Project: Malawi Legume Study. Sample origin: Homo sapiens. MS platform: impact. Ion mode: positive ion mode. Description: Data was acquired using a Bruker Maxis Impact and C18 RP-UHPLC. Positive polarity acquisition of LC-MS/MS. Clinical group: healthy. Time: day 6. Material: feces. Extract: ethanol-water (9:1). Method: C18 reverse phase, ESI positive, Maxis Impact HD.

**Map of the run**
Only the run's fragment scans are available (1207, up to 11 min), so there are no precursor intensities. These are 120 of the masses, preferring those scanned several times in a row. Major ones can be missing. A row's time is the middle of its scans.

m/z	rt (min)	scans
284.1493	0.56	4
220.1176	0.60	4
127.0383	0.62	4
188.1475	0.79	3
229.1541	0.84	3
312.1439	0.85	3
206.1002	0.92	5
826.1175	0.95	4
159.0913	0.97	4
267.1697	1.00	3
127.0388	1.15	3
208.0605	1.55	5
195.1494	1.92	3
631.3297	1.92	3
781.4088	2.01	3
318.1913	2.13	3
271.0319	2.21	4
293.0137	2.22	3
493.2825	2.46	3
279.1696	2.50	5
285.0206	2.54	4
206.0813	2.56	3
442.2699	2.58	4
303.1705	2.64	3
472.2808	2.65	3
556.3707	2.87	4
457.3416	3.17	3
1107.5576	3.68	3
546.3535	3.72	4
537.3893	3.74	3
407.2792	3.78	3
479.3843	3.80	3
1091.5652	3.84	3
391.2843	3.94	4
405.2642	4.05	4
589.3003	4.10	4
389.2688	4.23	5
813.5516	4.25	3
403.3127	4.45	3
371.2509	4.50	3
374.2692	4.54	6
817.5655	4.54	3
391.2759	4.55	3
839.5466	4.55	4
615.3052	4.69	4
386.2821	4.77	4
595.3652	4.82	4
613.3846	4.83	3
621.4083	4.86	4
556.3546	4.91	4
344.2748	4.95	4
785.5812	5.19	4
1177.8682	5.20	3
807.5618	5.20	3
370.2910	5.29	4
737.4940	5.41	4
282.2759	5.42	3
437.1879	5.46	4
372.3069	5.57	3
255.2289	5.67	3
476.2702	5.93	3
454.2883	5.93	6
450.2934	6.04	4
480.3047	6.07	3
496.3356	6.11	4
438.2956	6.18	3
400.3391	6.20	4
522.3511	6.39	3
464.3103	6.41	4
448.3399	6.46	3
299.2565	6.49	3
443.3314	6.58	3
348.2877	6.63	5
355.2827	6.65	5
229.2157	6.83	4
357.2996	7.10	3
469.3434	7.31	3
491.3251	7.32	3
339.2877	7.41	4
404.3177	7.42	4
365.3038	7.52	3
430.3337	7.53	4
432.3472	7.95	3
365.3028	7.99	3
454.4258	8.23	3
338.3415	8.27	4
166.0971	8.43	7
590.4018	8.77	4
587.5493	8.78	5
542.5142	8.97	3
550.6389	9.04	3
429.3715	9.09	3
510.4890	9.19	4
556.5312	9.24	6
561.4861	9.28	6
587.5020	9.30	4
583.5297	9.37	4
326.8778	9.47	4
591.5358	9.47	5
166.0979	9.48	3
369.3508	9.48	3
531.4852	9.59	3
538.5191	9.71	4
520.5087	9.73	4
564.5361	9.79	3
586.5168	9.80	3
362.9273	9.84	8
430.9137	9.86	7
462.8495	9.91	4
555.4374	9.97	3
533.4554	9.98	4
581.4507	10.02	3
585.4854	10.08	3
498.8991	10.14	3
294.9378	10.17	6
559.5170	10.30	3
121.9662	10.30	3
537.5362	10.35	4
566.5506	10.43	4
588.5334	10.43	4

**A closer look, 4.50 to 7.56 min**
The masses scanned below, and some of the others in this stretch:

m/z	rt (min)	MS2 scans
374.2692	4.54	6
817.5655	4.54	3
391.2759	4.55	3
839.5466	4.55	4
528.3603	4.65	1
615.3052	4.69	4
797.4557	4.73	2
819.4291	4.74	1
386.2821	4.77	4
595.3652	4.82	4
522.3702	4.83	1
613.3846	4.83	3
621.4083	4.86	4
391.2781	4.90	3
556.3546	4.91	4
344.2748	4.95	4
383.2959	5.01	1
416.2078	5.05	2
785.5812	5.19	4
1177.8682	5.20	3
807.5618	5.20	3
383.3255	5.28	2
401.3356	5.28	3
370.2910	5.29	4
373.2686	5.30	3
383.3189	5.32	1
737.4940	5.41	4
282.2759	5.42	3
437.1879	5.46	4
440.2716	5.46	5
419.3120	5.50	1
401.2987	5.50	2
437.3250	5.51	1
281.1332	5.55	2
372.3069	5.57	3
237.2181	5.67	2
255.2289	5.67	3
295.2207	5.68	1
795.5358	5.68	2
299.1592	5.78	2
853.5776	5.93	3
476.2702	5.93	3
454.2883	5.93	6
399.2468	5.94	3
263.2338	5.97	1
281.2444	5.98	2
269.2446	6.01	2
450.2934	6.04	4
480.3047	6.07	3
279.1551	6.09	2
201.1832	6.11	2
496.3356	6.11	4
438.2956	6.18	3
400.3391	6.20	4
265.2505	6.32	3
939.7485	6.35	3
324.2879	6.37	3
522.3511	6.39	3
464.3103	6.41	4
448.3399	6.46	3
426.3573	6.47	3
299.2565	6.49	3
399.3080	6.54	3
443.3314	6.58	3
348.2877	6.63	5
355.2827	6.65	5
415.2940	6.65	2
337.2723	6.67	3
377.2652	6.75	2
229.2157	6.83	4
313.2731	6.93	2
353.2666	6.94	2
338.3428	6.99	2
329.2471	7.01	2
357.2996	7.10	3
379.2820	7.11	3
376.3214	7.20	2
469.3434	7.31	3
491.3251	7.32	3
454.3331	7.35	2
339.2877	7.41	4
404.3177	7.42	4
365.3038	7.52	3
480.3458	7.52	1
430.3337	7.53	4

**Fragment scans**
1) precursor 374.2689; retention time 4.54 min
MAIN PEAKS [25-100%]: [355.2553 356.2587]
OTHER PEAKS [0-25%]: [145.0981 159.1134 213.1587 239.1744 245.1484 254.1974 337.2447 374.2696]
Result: Best ion formula, uncertain: C23H36NO3+. A better scan would help confirm this. Much of the strong signal is not assigned to this ion.

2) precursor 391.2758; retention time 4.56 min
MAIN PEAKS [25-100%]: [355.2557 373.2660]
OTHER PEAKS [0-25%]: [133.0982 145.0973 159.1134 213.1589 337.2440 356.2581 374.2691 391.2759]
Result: Precursor loses H2O to 373.2660, 2 H2O to 355.2557.

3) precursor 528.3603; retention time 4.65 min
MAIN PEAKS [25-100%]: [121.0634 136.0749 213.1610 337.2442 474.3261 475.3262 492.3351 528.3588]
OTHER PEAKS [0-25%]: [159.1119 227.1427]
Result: Precursor loses 3 H2O to 474.3261.

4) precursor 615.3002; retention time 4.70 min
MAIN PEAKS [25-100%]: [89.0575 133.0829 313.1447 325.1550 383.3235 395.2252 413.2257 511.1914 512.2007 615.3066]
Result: Unassigned.

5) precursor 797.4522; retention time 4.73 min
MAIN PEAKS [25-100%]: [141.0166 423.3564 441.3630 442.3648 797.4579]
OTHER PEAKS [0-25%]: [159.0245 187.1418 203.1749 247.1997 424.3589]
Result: No annotation.

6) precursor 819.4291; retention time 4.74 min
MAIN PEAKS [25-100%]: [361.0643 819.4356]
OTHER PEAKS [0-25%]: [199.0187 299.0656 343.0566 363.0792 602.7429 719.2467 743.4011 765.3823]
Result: Best ion formula, uncertain: C42H68KO13+. Another ion of the same compound would help confirm this.

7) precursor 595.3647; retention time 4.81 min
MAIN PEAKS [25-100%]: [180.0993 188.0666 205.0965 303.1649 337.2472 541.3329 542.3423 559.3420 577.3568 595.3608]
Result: Precursor loses H2O to 577.3568, 2 H2O to 559.3420, 3 H2O to 541.3329.

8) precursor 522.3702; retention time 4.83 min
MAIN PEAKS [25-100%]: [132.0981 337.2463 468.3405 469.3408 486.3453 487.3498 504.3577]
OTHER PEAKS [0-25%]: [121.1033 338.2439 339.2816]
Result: Precursor loses H2O to 504.3577, 3 H2O to 468.3405.

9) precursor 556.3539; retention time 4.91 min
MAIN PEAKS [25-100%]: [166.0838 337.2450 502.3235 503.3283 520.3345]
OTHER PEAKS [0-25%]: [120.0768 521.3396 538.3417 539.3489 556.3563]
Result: Precursor loses H2O to 538.3417, 2 H2O to 520.3345, 3 H2O to 502.3235.

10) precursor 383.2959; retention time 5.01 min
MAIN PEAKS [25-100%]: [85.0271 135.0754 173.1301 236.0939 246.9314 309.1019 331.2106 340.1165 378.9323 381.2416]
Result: No confident match or formula.

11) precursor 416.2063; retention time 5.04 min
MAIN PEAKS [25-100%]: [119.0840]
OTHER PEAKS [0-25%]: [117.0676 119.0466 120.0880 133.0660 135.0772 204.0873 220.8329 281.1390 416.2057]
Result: Best ion formula, uncertain: C23H30NO6+. A better scan would help confirm this. Much of the strong signal is not assigned to this ion.

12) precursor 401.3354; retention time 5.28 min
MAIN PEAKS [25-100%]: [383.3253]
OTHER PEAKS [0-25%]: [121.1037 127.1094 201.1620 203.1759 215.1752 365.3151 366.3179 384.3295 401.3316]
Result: Best ion formula, uncertain: C22H45N2O4+. A better scan would help confirm this. Estimated probability 0.78.
Fragment ions:
383.3253 C22H43N2O3+ (H2O lost)
365.3151 C22H41N2O2+ (2 H2O lost)
215.1752 C11H23N2O2+
203.1759 C10H23N2O2+

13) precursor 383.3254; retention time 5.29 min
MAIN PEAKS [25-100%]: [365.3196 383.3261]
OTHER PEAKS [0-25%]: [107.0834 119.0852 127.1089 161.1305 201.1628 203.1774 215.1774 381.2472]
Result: Small ions: 119.0852 C9H11+.

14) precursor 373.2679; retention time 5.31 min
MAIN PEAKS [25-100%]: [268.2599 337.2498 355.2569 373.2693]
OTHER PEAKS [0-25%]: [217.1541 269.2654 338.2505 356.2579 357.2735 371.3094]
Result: Precursor loses H2O to 355.2569.

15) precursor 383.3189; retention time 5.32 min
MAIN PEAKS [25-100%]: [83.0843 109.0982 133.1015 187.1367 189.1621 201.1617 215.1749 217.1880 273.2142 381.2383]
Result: Small ions: 133.1015 C10H13+, 83.0843 C6H11+.

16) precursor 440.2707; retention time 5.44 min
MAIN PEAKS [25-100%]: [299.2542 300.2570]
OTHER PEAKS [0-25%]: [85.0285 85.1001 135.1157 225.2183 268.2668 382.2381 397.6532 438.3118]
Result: Small ions: 85.1001 C6H13+, 85.0285 C4H5O2+.

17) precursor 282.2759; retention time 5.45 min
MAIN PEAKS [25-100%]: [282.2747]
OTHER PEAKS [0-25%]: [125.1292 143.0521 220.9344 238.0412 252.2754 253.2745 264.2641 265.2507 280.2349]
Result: Precursor loses NH3 to 265.2507, H2O to 264.2641.

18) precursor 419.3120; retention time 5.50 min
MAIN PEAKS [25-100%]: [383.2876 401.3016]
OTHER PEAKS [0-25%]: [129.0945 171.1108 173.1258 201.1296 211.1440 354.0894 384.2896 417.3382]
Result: Best ion formula, uncertain: C21H43N2O6+. A better scan would help confirm this. Estimated probability 0.70.
Fragment ions:
401.3016 C21H41N2O5+ (H2O lost)
383.2876 C21H39N2O4+ (2 H2O lost)
211.1440 C11H19N2O2+

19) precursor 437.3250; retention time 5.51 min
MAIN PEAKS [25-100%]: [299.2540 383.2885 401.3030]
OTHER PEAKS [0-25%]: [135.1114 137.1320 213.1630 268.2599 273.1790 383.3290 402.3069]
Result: Precursor loses 2 H2O to 401.3030.

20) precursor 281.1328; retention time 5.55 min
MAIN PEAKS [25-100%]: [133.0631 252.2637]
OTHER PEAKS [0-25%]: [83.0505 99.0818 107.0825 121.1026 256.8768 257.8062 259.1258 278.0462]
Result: Small ions: 99.0818 C6H11O+, 83.0505 C5H7O+.

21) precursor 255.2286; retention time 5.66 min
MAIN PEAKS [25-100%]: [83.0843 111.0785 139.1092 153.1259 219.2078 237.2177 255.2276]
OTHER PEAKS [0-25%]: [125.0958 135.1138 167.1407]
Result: Precursor loses H2O to 237.2177, 2 H2O to 219.2078.

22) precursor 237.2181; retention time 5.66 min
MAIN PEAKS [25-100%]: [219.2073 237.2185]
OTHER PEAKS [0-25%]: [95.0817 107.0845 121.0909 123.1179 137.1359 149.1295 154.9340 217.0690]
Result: Precursor loses H2O to 219.2073.

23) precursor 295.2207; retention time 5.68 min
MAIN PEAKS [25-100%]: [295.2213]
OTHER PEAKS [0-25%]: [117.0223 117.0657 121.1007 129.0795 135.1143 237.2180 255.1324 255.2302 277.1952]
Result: Not annotated.

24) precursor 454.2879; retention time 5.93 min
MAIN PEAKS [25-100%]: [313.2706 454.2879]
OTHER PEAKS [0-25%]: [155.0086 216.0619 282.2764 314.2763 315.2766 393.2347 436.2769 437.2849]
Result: Precursor loses H2O to 436.2769, C2H8NO4P to 313.2706.

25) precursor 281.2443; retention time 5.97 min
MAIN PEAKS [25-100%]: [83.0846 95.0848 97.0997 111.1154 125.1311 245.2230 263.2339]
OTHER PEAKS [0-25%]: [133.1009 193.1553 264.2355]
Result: Precursor loses H2O to 263.2339, 2 H2O to 245.2230.

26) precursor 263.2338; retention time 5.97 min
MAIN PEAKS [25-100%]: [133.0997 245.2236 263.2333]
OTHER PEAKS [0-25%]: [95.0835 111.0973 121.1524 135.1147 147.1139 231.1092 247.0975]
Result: The ion is C16H32NaO+. A better scan would help confirm this.

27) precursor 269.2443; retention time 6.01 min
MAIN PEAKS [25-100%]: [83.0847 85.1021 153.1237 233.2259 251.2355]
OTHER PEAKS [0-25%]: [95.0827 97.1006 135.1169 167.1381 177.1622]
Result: Unassigned.

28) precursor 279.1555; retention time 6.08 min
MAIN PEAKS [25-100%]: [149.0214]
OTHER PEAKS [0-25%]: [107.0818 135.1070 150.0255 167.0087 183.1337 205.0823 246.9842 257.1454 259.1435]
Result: Best ion formula, uncertain: C14H24NaO4+. A better scan would help confirm this. Estimated probability 0.67.
Fragment ions:
205.0823 C10H14NaO3+ (C4H10O lost)
149.0214 C6H6NaO3+

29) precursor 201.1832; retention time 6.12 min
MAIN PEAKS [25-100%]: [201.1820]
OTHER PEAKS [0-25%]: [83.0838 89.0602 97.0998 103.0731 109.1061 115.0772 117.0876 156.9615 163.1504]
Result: Not annotated.

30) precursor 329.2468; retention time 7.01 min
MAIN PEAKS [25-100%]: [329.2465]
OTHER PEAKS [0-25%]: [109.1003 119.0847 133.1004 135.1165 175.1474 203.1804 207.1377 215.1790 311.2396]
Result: [M+H]+ of FA 22:6, C22H32O2. Estimated probability 0.91.
Fragment ions:
329.2465 precursor
311.2396 C22H31O+ (H2O lost)
215.1790 C16H23+
207.1377 C13H19O2+
203.1804 C15H23+
175.1474 C13H19+
135.1165 C10H15+
133.1004 C10H13+
119.0847 C9H11+
109.1003 C8H13+

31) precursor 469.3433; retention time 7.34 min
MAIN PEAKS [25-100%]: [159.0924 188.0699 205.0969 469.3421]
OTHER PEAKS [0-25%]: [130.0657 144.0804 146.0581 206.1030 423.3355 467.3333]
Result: C29H45N2O3+; most likely C29H44N2O3 as [M+H]+. No structure assigned. Estimated probability 0.95.
Fragment ions:
469.3421 precursor
423.3355 C28H43N2O+ (CH2O2 lost)
205.0969 C11H13N2O2+
188.0699 C11H10NO2+
159.0924 C10H11N2+
144.0804 C10H10N+
130.0657 C9H8N+

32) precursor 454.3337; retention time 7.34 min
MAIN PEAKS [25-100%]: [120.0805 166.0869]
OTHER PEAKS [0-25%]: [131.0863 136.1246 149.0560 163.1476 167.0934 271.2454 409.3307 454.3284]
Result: C29H44NO3+; most likely C29H43NO3 as [M+H]+. No structure assigned. Estimated probability 0.94.
Fragment ions:
454.3284 precursor
166.0869 C9H12NO2+
163.1476 C12H19+
131.0863 C10H11+
120.0805 C8H10N+

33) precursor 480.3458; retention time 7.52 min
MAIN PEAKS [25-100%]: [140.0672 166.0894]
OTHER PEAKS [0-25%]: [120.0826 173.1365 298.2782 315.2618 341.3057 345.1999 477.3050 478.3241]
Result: Best ion formula, uncertain: C31H46NO3+. Much of the strong signal is not assigned to this ion.

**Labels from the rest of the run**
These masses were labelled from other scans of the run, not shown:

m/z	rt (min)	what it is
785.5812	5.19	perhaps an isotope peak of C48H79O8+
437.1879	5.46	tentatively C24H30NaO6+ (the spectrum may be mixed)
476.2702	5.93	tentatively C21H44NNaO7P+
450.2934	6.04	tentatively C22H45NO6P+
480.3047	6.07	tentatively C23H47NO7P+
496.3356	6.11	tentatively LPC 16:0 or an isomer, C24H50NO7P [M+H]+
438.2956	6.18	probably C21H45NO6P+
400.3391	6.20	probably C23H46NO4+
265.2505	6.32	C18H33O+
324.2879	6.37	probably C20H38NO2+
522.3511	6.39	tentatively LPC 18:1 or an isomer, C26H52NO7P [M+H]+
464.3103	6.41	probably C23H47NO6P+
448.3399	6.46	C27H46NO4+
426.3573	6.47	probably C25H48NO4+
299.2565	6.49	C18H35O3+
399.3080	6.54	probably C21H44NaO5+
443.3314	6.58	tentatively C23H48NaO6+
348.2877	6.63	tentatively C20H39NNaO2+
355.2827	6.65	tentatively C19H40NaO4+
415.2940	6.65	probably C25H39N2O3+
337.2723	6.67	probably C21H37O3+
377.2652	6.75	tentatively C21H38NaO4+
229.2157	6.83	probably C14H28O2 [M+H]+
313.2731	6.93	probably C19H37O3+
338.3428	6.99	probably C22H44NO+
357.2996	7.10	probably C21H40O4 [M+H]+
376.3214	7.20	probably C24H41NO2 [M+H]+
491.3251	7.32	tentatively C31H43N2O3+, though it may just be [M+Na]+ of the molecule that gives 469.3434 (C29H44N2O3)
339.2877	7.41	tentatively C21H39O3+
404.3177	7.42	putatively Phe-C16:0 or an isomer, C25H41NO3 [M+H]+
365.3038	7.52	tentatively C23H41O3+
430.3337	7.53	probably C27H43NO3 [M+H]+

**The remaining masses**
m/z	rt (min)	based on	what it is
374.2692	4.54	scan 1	tentatively C23H36NO3+ (the spectrum may be mixed)
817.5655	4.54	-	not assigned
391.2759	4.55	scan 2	not assigned
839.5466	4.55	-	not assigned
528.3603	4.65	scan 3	not assigned
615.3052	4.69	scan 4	not assigned
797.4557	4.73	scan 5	not assigned
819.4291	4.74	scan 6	tentatively C42H68KO13+
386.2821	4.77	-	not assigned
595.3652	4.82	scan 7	not assigned
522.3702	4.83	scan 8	not assigned
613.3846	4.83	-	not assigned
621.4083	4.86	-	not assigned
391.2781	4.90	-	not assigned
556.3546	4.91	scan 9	not assigned
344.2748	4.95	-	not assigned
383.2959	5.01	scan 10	not assigned
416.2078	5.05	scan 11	tentatively C23H30NO6+ (the spectrum may be mixed)
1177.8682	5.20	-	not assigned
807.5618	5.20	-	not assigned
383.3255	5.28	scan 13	not assigned
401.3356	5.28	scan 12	tentatively C22H45N2O4+
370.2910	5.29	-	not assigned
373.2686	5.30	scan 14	not assigned
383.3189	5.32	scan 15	not assigned
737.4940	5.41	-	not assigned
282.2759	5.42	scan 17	not assigned
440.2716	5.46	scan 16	not assigned
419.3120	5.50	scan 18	tentatively C21H43N2O6+
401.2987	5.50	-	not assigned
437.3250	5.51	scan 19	not assigned
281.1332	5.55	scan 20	not assigned
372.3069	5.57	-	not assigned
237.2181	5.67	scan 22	not assigned
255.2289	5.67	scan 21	not assigned
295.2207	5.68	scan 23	not assigned
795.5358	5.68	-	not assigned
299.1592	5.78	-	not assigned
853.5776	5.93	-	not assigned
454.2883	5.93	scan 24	not assigned
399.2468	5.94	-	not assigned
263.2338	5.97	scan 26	probably C16H32NaO+
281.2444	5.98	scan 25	not assigned
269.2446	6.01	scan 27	not assigned
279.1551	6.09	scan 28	tentatively C14H24NaO4+
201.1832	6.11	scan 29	not assigned
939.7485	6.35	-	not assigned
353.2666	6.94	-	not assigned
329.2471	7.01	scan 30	FA 22:6, C22H32O2 [M+H]+
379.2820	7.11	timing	probably [M+Na]+ of the molecule that gives 357.2996 (C21H40O4)
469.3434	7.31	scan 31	probably C29H44N2O3 [M+H]+
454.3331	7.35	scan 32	probably C29H43NO3 [M+H]+
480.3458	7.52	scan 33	tentatively C31H46NO3+ (the spectrum may be mixed)

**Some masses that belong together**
- At 7.10 min, 2 masses probably come from one molecule, C21H40O4: 357.2996 [M+H]+ and 379.2820 [M+Na]+.